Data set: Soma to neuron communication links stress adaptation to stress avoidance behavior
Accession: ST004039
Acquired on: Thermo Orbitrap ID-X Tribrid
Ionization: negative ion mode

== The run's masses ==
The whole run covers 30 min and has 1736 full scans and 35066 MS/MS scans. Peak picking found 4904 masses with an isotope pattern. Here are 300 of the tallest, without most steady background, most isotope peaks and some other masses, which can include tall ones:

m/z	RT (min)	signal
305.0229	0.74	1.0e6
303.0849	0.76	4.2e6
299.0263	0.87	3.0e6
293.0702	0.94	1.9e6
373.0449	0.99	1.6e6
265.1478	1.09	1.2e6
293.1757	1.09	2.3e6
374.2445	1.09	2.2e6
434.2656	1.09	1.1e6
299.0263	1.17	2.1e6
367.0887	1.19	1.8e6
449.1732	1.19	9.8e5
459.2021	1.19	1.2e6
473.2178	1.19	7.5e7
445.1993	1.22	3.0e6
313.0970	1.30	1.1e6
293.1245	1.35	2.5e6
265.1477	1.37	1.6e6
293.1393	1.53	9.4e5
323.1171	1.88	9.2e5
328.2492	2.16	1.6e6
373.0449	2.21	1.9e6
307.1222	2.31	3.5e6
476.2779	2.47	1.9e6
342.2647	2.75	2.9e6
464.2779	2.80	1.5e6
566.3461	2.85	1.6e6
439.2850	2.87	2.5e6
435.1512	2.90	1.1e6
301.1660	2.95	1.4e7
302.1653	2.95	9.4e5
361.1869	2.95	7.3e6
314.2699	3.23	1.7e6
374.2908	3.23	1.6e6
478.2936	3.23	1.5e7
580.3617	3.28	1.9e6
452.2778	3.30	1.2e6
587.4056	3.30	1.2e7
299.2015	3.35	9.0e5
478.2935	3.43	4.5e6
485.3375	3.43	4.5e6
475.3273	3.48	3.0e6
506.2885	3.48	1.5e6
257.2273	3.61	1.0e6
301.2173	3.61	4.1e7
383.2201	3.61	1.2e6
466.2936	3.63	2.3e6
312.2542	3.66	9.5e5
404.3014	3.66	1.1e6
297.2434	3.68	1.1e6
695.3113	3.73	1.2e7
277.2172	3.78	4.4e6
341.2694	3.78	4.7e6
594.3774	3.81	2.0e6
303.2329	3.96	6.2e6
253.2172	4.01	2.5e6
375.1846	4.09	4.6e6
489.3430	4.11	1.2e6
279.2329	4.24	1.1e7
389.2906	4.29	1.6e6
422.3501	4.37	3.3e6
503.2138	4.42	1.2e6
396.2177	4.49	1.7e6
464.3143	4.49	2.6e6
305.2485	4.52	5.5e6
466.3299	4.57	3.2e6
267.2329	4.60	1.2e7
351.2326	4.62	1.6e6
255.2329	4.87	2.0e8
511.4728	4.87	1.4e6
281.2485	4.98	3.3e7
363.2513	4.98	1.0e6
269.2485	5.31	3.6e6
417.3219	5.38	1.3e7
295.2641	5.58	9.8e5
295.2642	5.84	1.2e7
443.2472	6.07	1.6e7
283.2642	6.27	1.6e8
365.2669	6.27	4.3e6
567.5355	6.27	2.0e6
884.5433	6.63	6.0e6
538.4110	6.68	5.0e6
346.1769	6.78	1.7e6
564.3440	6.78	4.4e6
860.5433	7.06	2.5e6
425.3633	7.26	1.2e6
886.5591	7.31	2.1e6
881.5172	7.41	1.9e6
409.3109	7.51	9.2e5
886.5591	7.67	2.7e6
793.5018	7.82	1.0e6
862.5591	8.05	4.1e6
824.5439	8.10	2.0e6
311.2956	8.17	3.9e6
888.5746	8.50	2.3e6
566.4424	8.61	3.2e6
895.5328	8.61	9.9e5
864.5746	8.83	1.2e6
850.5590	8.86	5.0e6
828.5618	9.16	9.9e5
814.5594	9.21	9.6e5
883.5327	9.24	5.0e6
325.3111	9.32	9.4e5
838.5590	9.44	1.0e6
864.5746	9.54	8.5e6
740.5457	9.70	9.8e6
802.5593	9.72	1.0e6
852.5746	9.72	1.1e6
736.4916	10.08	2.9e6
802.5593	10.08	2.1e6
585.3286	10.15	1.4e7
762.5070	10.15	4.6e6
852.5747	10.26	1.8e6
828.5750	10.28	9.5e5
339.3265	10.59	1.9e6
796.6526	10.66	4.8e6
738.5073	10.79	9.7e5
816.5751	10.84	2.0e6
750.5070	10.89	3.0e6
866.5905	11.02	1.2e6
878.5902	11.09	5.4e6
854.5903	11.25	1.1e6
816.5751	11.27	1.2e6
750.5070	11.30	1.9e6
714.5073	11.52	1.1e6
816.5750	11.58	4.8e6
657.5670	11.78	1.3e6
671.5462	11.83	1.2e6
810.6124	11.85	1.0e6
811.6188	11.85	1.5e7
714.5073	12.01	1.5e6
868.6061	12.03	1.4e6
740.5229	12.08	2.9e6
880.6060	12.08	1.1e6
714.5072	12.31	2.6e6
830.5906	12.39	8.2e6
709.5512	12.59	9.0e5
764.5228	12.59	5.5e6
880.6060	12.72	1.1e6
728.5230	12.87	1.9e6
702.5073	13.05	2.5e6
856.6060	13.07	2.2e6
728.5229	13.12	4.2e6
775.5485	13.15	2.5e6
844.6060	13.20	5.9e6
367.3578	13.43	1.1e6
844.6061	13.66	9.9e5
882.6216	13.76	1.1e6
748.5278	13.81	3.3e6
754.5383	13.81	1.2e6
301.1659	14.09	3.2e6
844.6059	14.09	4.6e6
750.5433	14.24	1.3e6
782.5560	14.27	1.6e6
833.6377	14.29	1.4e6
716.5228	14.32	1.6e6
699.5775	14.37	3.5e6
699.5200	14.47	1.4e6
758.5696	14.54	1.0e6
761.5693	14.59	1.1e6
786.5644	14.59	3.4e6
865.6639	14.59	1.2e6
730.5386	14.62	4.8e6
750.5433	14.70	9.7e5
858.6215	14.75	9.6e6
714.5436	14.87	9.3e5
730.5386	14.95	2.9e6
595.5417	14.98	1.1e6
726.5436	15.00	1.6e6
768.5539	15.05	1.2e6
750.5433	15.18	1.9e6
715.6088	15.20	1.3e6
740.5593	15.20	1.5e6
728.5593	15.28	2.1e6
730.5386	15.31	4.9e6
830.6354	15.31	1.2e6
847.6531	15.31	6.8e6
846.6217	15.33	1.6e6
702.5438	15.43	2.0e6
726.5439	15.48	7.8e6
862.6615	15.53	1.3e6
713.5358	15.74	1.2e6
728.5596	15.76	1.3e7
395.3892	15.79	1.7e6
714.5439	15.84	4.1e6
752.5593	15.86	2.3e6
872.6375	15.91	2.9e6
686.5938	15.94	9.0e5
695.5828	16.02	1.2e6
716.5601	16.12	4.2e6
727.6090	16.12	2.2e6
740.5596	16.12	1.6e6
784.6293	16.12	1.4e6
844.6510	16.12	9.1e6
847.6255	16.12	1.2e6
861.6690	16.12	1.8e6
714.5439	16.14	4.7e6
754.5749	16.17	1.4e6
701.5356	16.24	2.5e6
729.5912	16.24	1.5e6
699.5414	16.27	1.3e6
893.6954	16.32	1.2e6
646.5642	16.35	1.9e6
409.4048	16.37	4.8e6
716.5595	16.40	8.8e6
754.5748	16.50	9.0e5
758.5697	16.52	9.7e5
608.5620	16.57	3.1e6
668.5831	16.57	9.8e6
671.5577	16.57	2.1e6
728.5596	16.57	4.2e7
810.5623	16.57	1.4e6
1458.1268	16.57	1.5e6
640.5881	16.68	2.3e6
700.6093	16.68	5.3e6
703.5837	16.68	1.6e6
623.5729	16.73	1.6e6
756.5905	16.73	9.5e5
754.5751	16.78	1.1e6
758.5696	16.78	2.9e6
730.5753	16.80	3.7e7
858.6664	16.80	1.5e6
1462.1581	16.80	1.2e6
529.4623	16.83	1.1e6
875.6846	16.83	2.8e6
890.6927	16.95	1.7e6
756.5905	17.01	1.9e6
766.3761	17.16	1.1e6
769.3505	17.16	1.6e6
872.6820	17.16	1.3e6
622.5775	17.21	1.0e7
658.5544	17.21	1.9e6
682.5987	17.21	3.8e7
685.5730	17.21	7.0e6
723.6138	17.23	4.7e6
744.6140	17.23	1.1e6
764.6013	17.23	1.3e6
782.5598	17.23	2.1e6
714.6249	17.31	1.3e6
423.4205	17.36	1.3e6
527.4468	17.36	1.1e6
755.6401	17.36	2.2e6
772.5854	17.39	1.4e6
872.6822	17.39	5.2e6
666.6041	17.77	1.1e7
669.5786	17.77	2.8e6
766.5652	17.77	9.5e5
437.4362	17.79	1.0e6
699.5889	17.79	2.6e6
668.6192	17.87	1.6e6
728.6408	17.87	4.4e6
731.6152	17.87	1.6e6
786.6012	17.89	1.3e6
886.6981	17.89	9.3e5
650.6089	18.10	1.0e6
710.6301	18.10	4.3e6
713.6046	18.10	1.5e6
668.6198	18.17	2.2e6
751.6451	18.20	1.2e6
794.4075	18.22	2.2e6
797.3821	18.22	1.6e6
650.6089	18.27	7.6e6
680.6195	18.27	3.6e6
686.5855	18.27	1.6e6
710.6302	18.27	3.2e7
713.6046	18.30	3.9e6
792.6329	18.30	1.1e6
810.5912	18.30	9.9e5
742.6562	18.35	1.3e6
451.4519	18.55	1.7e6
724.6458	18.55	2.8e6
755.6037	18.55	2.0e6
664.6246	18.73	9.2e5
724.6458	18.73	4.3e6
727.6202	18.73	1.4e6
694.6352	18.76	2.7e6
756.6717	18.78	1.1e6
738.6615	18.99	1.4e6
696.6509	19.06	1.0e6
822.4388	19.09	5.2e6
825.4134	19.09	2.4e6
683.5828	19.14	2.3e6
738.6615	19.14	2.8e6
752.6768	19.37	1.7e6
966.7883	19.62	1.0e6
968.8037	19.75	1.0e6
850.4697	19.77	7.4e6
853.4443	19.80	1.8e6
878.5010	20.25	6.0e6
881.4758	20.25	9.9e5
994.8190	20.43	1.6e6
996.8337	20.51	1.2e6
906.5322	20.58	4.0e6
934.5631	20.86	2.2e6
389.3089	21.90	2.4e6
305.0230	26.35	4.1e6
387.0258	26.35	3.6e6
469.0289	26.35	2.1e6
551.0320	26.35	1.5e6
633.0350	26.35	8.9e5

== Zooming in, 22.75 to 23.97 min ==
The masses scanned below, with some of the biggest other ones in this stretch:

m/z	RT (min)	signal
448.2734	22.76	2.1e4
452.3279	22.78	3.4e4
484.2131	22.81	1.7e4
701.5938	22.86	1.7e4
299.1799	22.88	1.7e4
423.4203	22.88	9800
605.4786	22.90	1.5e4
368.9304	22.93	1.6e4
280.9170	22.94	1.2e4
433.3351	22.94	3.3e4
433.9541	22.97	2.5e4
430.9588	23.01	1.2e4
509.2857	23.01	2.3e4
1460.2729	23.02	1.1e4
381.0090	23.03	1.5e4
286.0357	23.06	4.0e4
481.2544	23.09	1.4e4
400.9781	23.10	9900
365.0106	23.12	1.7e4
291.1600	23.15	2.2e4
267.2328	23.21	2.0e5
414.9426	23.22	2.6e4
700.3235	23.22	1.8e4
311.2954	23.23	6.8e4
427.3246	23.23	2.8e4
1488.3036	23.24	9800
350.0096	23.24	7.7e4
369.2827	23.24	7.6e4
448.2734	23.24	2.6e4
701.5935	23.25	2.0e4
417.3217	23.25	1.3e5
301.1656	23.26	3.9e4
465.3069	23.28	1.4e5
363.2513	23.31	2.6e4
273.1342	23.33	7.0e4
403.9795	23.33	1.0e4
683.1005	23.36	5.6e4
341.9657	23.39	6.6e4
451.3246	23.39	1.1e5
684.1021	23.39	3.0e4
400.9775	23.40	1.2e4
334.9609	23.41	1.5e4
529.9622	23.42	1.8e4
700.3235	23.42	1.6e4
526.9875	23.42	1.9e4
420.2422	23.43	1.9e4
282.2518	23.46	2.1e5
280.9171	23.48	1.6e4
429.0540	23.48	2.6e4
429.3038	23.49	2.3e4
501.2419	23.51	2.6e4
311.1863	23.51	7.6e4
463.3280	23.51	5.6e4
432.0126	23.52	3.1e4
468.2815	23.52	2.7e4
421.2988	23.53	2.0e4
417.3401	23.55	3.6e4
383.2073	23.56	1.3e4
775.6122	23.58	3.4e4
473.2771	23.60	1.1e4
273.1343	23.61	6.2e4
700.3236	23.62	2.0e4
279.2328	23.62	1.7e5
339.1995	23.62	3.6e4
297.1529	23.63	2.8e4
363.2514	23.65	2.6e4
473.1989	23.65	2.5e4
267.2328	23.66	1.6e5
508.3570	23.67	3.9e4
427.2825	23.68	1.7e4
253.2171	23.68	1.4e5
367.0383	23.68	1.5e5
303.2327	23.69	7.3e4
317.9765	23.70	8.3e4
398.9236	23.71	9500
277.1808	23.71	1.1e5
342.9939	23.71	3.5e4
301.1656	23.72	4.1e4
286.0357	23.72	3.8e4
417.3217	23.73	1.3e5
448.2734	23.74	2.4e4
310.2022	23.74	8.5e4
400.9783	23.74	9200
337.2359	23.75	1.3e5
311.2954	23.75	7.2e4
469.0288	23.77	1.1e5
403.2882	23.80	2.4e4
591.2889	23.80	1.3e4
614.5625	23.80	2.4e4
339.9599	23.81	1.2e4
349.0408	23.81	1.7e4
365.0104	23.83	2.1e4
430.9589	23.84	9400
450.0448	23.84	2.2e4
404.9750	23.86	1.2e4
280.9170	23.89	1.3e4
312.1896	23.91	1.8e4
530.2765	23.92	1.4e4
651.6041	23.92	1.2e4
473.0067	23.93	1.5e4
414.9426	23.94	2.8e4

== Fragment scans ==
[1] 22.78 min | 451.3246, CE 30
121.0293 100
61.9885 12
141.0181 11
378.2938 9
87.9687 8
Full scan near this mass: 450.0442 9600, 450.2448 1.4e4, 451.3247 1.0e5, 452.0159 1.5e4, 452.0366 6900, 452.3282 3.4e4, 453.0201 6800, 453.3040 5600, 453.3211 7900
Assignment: Tentative formulas, best first: C27H47O3S- 0.25.

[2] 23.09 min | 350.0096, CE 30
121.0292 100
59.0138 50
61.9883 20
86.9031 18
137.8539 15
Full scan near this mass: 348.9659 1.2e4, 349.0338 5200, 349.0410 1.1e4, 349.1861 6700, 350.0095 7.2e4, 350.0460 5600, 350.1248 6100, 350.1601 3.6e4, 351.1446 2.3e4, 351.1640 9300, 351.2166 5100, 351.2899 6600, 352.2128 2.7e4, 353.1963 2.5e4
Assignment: Tentative formulas, best first: C16H7F3NO3S- 0.10.

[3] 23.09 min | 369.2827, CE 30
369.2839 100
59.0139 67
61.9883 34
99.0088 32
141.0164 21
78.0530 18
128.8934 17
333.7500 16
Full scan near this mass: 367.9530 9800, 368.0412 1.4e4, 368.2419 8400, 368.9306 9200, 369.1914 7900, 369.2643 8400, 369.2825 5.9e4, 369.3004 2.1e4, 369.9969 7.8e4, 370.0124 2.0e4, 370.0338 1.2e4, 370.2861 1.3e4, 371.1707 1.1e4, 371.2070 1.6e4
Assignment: Unknown. The spectrum may be mixed.

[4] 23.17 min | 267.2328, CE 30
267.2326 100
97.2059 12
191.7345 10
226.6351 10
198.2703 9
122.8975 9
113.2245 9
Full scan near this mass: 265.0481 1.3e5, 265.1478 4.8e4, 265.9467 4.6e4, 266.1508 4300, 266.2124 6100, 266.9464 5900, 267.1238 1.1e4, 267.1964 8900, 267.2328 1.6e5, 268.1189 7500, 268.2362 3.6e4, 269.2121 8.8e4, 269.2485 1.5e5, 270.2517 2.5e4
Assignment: Tentative composition C17H31O2-. A better scan would help confirm this.

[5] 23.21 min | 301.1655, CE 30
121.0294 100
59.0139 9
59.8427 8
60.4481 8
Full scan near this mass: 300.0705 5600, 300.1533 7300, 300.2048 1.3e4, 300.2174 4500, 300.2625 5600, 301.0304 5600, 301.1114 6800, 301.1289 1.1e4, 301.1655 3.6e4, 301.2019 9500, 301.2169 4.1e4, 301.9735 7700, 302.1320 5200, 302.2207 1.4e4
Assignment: Tentative composition C15H25O6-. The spectrum may be mixed.
Peak assignments: m/z 59.0139 C2H3O2-; m/z 121.0294 C7H5O2-

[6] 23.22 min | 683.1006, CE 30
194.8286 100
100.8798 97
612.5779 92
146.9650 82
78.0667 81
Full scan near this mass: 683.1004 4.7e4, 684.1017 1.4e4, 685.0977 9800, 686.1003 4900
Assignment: Reads as inorganic or metal-containing ion.

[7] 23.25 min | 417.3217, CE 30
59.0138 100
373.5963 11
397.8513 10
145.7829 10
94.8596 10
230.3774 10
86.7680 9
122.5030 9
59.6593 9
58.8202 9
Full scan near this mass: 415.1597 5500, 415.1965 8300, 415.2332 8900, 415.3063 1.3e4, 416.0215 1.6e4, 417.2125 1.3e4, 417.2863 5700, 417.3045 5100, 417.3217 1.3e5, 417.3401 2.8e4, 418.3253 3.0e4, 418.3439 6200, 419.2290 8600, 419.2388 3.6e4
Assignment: Composition C23H45O6-; not identified further.
Peak assignments: m/z 59.0138 C2H3O2-

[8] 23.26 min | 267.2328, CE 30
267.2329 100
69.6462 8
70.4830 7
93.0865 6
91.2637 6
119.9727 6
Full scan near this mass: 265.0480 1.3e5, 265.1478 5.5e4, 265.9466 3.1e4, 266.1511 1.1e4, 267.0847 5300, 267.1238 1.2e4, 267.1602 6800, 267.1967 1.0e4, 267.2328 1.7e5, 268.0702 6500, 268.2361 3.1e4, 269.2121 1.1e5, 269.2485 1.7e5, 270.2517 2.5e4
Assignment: Tentative composition C17H31O2-. A better scan would help confirm this.

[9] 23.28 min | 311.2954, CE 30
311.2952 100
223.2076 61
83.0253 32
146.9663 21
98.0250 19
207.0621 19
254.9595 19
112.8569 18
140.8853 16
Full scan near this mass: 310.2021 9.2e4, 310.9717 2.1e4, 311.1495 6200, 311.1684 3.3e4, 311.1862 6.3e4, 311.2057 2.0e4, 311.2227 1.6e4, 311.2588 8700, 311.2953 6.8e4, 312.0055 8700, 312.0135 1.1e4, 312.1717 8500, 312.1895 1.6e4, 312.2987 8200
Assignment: Tentative composition C20H39O2-. The spectrum may be mixed.

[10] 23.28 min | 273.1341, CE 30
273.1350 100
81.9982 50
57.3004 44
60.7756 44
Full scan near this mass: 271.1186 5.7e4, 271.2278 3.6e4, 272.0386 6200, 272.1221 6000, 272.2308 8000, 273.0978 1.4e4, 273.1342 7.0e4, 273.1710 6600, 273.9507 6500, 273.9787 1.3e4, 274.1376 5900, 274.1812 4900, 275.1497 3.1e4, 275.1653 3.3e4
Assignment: Tentative composition C13H21O6-. A better scan would help confirm this. Some main peaks are unassigned, so the spectrum may be mixed.

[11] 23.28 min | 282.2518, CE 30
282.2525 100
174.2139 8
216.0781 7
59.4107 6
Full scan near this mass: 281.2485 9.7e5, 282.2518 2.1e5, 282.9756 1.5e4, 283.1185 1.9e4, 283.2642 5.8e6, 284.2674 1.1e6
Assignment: Tentative composition C18H33O2-. The selected precursor is its M+1 isotope peak.

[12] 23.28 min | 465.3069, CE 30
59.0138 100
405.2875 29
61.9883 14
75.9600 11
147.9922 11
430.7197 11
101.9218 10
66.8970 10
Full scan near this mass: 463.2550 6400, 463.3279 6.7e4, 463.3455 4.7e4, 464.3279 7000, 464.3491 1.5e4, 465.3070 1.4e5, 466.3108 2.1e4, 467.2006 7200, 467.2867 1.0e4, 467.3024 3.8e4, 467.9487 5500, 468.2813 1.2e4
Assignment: Losses from the precursor: C2H4O2 to 405.2875.

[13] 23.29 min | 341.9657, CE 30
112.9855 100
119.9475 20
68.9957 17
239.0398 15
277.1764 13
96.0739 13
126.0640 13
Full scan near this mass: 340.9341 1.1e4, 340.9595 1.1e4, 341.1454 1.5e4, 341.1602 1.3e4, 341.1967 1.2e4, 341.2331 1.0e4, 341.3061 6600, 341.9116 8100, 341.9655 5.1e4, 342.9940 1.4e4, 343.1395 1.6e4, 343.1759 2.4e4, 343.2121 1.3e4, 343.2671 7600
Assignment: Reads as inorganic or metal-containing ion. A better scan would help confirm this.

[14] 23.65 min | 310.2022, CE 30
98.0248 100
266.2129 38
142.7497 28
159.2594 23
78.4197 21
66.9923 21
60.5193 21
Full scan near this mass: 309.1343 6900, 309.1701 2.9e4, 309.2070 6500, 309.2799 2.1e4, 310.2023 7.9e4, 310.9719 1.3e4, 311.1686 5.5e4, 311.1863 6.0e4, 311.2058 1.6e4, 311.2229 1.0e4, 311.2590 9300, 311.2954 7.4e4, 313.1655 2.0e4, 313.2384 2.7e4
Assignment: Tentative composition C17H28NO4-.
Possible structures for C17H29NO4 [M-H]- (probability): N-[(3S)-2,6-dioxooxan-3-yl]dodecanamide, CCCCCCCCCCCC(=O)NC1CCC(=O)OC1=O, p=0.18; other, p=0.82
Peak assignments: m/z 98.0248 C4H4NO2-; m/z 266.2129 C16H28NO2- (loss of CO2)

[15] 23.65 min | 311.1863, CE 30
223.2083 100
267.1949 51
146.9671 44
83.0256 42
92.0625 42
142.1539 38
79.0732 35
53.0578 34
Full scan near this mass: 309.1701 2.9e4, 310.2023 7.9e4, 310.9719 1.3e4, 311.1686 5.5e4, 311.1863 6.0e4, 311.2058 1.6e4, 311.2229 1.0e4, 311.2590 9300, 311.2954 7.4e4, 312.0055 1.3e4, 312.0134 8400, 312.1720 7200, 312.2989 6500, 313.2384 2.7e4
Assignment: Tentative composition C17H27O5-. The spectrum may be mixed.

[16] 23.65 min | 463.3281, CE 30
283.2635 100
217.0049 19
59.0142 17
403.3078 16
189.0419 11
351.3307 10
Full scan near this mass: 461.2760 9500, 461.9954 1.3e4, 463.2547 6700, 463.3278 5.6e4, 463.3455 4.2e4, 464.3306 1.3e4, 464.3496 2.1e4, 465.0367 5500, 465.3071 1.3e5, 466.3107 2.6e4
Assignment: Tentative composition C24H47O8-. This ion alone may not settle the call.
Peak assignments: m/z 59.0142 C2H3O2-; m/z 283.2635 C18H35O2- (loss of C6H12O6)

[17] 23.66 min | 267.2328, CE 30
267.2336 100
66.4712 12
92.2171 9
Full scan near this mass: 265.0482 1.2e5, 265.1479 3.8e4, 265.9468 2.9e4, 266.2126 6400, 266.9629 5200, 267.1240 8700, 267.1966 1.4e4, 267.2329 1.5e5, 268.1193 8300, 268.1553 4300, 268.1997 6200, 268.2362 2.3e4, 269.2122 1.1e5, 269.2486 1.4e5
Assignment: Tentative composition C17H31O2-. A better scan would help confirm this.

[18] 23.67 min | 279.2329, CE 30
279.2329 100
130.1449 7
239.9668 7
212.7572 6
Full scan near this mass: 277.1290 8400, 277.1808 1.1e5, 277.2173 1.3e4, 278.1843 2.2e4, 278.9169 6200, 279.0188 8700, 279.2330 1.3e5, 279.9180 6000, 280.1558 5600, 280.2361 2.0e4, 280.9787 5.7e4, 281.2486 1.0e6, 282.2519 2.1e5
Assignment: Composition C18H31O2-; not identified further. A better scan would help confirm this.

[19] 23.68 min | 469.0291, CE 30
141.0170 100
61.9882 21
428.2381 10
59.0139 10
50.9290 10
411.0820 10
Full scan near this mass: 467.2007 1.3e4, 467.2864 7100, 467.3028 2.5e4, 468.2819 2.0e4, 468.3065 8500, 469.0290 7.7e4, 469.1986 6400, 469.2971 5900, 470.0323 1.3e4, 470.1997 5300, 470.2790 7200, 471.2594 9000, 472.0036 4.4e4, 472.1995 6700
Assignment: Likely salt cluster ion: C12H18O12Na5-. A better scan would help confirm this.

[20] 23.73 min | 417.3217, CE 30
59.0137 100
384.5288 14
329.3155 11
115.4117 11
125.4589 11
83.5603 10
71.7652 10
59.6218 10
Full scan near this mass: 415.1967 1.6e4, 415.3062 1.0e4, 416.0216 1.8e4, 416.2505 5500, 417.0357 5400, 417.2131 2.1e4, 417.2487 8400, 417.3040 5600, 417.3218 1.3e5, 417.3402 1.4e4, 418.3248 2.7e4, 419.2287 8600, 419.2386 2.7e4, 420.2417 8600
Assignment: Composition C23H45O6-; not identified further. A better scan would help confirm this.
Peak assignments: m/z 59.0137 C2H3O2-

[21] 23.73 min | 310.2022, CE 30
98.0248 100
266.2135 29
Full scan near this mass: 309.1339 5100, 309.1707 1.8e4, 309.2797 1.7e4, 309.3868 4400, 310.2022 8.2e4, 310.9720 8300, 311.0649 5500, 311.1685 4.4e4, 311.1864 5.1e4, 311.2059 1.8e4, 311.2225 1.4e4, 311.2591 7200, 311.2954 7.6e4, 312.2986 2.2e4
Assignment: Tentative composition C17H28NO4-.
Peak assignments: m/z 98.0248 C4H4NO2-; m/z 266.2135 C16H28NO2- (loss of CO2)

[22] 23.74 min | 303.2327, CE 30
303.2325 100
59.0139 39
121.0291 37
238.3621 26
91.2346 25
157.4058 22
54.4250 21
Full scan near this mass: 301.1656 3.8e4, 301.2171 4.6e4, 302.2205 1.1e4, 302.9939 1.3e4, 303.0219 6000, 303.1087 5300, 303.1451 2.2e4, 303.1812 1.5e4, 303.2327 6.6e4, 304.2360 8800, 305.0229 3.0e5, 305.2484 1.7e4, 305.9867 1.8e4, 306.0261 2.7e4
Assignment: Tentative composition C20H31O2-. A better scan would help confirm this.

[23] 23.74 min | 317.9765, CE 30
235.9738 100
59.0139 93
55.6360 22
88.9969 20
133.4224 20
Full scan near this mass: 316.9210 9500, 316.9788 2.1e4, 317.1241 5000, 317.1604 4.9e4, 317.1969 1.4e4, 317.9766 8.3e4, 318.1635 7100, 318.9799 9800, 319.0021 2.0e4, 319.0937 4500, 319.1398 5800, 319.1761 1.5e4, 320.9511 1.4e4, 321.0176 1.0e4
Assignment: Likely salt cluster ion: C6H11NO8PNaK-. A better scan would help confirm this.

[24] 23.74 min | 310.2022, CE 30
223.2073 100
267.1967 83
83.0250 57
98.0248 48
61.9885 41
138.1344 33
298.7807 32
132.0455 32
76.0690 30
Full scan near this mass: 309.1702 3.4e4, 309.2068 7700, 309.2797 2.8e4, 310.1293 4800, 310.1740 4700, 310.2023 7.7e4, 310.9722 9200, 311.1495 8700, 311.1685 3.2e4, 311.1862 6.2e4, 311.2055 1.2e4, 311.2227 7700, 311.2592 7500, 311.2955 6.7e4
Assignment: Composition C17H28NO4-; not identified further. A better scan would help confirm this.
Peak assignments: m/z 98.0248 C4H4NO2-; m/z 132.0455 C8H6NO-; m/z 223.2073 C15H27O- (loss of C2HNO3); m/z 267.1967 C16H27O3- (loss of HNCO)

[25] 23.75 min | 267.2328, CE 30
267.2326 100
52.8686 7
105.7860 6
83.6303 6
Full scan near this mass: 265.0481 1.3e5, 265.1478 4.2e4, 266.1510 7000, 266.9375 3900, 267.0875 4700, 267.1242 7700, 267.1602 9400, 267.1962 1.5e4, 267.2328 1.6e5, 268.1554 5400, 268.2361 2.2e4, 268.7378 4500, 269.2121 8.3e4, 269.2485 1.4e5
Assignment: Tentative composition C17H31O2-. A better scan would help confirm this.

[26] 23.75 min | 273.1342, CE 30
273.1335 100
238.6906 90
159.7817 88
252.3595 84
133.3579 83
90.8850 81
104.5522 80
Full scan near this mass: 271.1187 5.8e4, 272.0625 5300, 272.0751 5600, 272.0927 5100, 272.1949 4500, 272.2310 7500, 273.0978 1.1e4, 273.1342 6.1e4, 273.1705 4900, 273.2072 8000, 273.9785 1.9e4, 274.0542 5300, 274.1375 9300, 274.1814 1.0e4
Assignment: Tentative composition C13H21O6-. A better scan would help confirm this. Some main peaks are unassigned, so the spectrum may be mixed.

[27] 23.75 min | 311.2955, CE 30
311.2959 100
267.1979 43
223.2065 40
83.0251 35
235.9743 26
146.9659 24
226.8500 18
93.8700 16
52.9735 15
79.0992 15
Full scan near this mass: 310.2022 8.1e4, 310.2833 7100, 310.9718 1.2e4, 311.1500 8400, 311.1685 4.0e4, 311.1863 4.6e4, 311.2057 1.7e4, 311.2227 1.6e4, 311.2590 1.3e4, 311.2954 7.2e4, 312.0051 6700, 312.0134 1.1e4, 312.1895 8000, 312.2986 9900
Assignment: Ion C20H39O2-, likely [M-H]- of C20H40O2; structure open. The spectrum may be mixed.

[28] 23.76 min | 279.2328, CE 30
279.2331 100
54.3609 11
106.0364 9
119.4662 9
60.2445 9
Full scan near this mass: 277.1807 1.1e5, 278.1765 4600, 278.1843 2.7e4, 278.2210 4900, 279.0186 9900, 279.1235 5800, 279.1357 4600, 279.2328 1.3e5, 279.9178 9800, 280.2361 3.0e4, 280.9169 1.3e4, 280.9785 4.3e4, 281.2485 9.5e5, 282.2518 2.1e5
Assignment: Composition C18H31O2-; not identified further. A better scan would help confirm this.

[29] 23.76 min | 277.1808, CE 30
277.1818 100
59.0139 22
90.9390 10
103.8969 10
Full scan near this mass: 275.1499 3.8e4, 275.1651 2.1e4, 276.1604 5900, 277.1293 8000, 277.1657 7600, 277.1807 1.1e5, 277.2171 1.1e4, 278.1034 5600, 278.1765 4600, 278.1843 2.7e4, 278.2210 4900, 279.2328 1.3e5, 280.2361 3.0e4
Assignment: Ion C17H25O3-, likely [M-H]- of C17H26O3; structure open.
Peak assignments: m/z 59.0139 C2H3O2-; m/z 277.1818 C17H25O3- precursor

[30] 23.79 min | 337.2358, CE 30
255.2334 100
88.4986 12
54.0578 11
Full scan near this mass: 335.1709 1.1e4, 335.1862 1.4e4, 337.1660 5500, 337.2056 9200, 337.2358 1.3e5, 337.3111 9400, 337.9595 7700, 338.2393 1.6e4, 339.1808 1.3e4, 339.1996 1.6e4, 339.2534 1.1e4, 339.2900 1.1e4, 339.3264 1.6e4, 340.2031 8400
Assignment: Tentative composition C18H34NaO4-. This ion alone may not settle the call.
Peak assignments: m/z 255.2334 C16H31O2- (loss of C2H3NaO2)

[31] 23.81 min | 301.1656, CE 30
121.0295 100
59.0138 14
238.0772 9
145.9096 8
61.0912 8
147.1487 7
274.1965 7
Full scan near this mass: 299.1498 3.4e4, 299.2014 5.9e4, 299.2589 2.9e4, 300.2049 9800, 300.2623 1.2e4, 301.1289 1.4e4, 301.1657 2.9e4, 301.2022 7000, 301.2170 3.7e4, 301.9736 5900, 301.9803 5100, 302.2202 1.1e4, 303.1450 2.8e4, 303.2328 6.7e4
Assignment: Tentative composition C15H25O6-. The spectrum may be mixed.
Peak assignments: m/z 59.0138 C2H3O2-; m/z 121.0295 C7H5O2-

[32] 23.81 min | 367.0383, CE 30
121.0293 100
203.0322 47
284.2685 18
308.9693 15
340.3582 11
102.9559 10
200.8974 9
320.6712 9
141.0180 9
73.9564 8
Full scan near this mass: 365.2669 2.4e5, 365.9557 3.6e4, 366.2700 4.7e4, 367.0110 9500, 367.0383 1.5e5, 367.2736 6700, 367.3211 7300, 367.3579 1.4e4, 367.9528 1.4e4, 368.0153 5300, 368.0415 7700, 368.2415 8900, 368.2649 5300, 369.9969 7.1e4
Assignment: No annotation.

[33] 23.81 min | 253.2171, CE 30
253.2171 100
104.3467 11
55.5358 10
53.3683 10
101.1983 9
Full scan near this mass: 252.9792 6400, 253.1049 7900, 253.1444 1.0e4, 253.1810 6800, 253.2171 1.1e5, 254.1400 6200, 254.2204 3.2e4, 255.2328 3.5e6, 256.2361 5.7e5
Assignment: Composition C16H29O2-; not identified further. A better scan would help confirm this.

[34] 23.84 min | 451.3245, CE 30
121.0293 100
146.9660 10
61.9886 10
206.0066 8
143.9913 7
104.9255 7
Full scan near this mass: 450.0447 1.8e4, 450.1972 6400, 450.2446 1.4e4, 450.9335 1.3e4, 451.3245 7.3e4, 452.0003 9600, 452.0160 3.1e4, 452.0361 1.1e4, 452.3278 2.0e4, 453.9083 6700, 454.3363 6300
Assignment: Tentative formulas, best first: C27H47O3S- 0.21.

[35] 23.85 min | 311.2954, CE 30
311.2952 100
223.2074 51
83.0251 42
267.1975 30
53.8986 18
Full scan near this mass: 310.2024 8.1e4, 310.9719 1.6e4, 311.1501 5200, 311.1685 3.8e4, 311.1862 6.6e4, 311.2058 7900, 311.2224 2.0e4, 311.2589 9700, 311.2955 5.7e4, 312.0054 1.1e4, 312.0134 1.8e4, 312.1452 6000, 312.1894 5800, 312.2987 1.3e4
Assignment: Composition C20H39O2-; not identified further. The spectrum may be mixed.

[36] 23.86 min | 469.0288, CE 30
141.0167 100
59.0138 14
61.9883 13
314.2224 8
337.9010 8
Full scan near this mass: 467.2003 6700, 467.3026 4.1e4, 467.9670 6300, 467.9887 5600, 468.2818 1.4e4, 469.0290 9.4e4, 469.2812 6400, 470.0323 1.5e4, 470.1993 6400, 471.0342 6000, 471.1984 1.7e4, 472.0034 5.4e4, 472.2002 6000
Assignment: Likely salt cluster ion: C12H18O12Na5-.

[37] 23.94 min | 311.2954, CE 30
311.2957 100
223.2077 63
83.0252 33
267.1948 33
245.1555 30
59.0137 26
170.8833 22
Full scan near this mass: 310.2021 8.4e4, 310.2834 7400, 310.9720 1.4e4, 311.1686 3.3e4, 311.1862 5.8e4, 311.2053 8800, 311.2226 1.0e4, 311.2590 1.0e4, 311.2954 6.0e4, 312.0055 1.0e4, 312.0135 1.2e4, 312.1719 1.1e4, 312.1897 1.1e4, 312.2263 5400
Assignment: Tentative composition C20H39O2-. The spectrum may be mixed.

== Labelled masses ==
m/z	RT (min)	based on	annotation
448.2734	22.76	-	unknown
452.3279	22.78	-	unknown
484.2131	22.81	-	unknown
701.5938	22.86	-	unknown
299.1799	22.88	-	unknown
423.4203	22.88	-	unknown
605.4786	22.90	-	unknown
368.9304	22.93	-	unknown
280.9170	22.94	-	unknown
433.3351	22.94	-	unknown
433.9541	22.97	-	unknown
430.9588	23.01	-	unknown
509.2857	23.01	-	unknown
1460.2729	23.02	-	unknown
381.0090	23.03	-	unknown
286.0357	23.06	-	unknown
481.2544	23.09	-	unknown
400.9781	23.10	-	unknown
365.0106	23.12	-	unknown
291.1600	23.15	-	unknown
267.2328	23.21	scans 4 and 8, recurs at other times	tentatively C17H31O2- (perhaps background, or a peak's tail)
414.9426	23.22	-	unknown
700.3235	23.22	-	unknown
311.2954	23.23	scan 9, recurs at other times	tentatively C20H39O2- (the spectrum may be mixed) (perhaps background, or a peak's tail)
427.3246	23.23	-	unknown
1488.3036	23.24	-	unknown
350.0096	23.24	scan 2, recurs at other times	unknown (perhaps background, or a peak's tail)
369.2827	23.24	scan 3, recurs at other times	unknown (perhaps background, or a peak's tail)
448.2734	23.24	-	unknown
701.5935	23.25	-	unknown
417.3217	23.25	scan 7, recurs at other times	C23H45O6- (perhaps background, or a peak's tail)
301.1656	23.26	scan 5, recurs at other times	tentatively C15H25O6- (the spectrum may be mixed) (perhaps background, or a peak's tail)
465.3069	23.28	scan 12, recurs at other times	unknown (perhaps background, or a peak's tail)
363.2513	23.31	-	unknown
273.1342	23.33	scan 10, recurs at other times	tentatively C13H21O6- (the spectrum may be mixed) (perhaps background, or a peak's tail)
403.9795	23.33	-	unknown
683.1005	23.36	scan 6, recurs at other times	probably an inorganic or metal-containing ion (perhaps background, or a peak's tail)
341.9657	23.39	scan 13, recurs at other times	probably an inorganic or metal-containing ion (perhaps background, or a peak's tail)
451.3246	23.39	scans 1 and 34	unknown
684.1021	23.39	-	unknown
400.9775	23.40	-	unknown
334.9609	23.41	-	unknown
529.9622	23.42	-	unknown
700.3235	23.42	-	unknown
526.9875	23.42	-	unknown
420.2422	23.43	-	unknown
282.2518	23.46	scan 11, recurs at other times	perhaps an isotope peak of C18H33O2- (perhaps background, or a peak's tail)
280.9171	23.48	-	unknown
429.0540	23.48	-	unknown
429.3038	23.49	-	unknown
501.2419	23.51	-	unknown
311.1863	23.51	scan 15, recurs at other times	tentatively C17H27O5- (the spectrum may be mixed) (perhaps background, or a peak's tail)
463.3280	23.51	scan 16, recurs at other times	tentatively C24H47O8- (perhaps background, or a peak's tail)
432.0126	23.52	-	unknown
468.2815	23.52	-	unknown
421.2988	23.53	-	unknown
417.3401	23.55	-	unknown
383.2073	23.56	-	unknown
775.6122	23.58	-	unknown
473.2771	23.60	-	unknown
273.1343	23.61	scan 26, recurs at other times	tentatively C13H21O6- (the spectrum may be mixed) (perhaps background, or a peak's tail)
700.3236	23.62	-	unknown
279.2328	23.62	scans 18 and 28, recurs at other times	probably C18H31O2- (perhaps background, or a peak's tail)
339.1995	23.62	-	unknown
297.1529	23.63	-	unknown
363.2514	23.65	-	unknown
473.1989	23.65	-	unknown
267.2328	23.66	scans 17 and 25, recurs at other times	tentatively C17H31O2- (perhaps background, or a peak's tail)
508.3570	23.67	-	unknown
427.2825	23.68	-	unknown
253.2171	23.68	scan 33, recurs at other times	probably C16H29O2- (perhaps background, or a peak's tail)
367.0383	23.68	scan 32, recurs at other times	unknown (perhaps background, or a peak's tail)
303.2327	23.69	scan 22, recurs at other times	tentatively C20H31O2- (perhaps background, or a peak's tail)
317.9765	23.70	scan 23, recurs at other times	probably a salt cluster ion (perhaps background, or a peak's tail)
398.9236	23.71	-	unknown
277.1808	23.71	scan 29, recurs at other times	probably C17H26O3 [M-H]- (perhaps background, or a peak's tail)
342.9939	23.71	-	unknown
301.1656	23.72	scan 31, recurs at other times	tentatively C15H25O6- (the spectrum may be mixed) (perhaps background, or a peak's tail)
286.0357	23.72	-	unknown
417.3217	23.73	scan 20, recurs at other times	probably C23H45O6- (perhaps background, or a peak's tail)
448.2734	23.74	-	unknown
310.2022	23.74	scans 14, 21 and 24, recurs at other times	tentatively C17H28NO4- (perhaps background, or a peak's tail)
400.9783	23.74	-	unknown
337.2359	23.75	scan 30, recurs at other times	tentatively C18H34NaO4- (perhaps background, or a peak's tail)
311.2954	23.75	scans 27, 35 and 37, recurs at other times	probably C20H40O2 [M-H]- (the spectrum may be mixed) (perhaps background, or a peak's tail)
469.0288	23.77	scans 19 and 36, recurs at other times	probably a salt cluster ion (perhaps background, or a peak's tail)
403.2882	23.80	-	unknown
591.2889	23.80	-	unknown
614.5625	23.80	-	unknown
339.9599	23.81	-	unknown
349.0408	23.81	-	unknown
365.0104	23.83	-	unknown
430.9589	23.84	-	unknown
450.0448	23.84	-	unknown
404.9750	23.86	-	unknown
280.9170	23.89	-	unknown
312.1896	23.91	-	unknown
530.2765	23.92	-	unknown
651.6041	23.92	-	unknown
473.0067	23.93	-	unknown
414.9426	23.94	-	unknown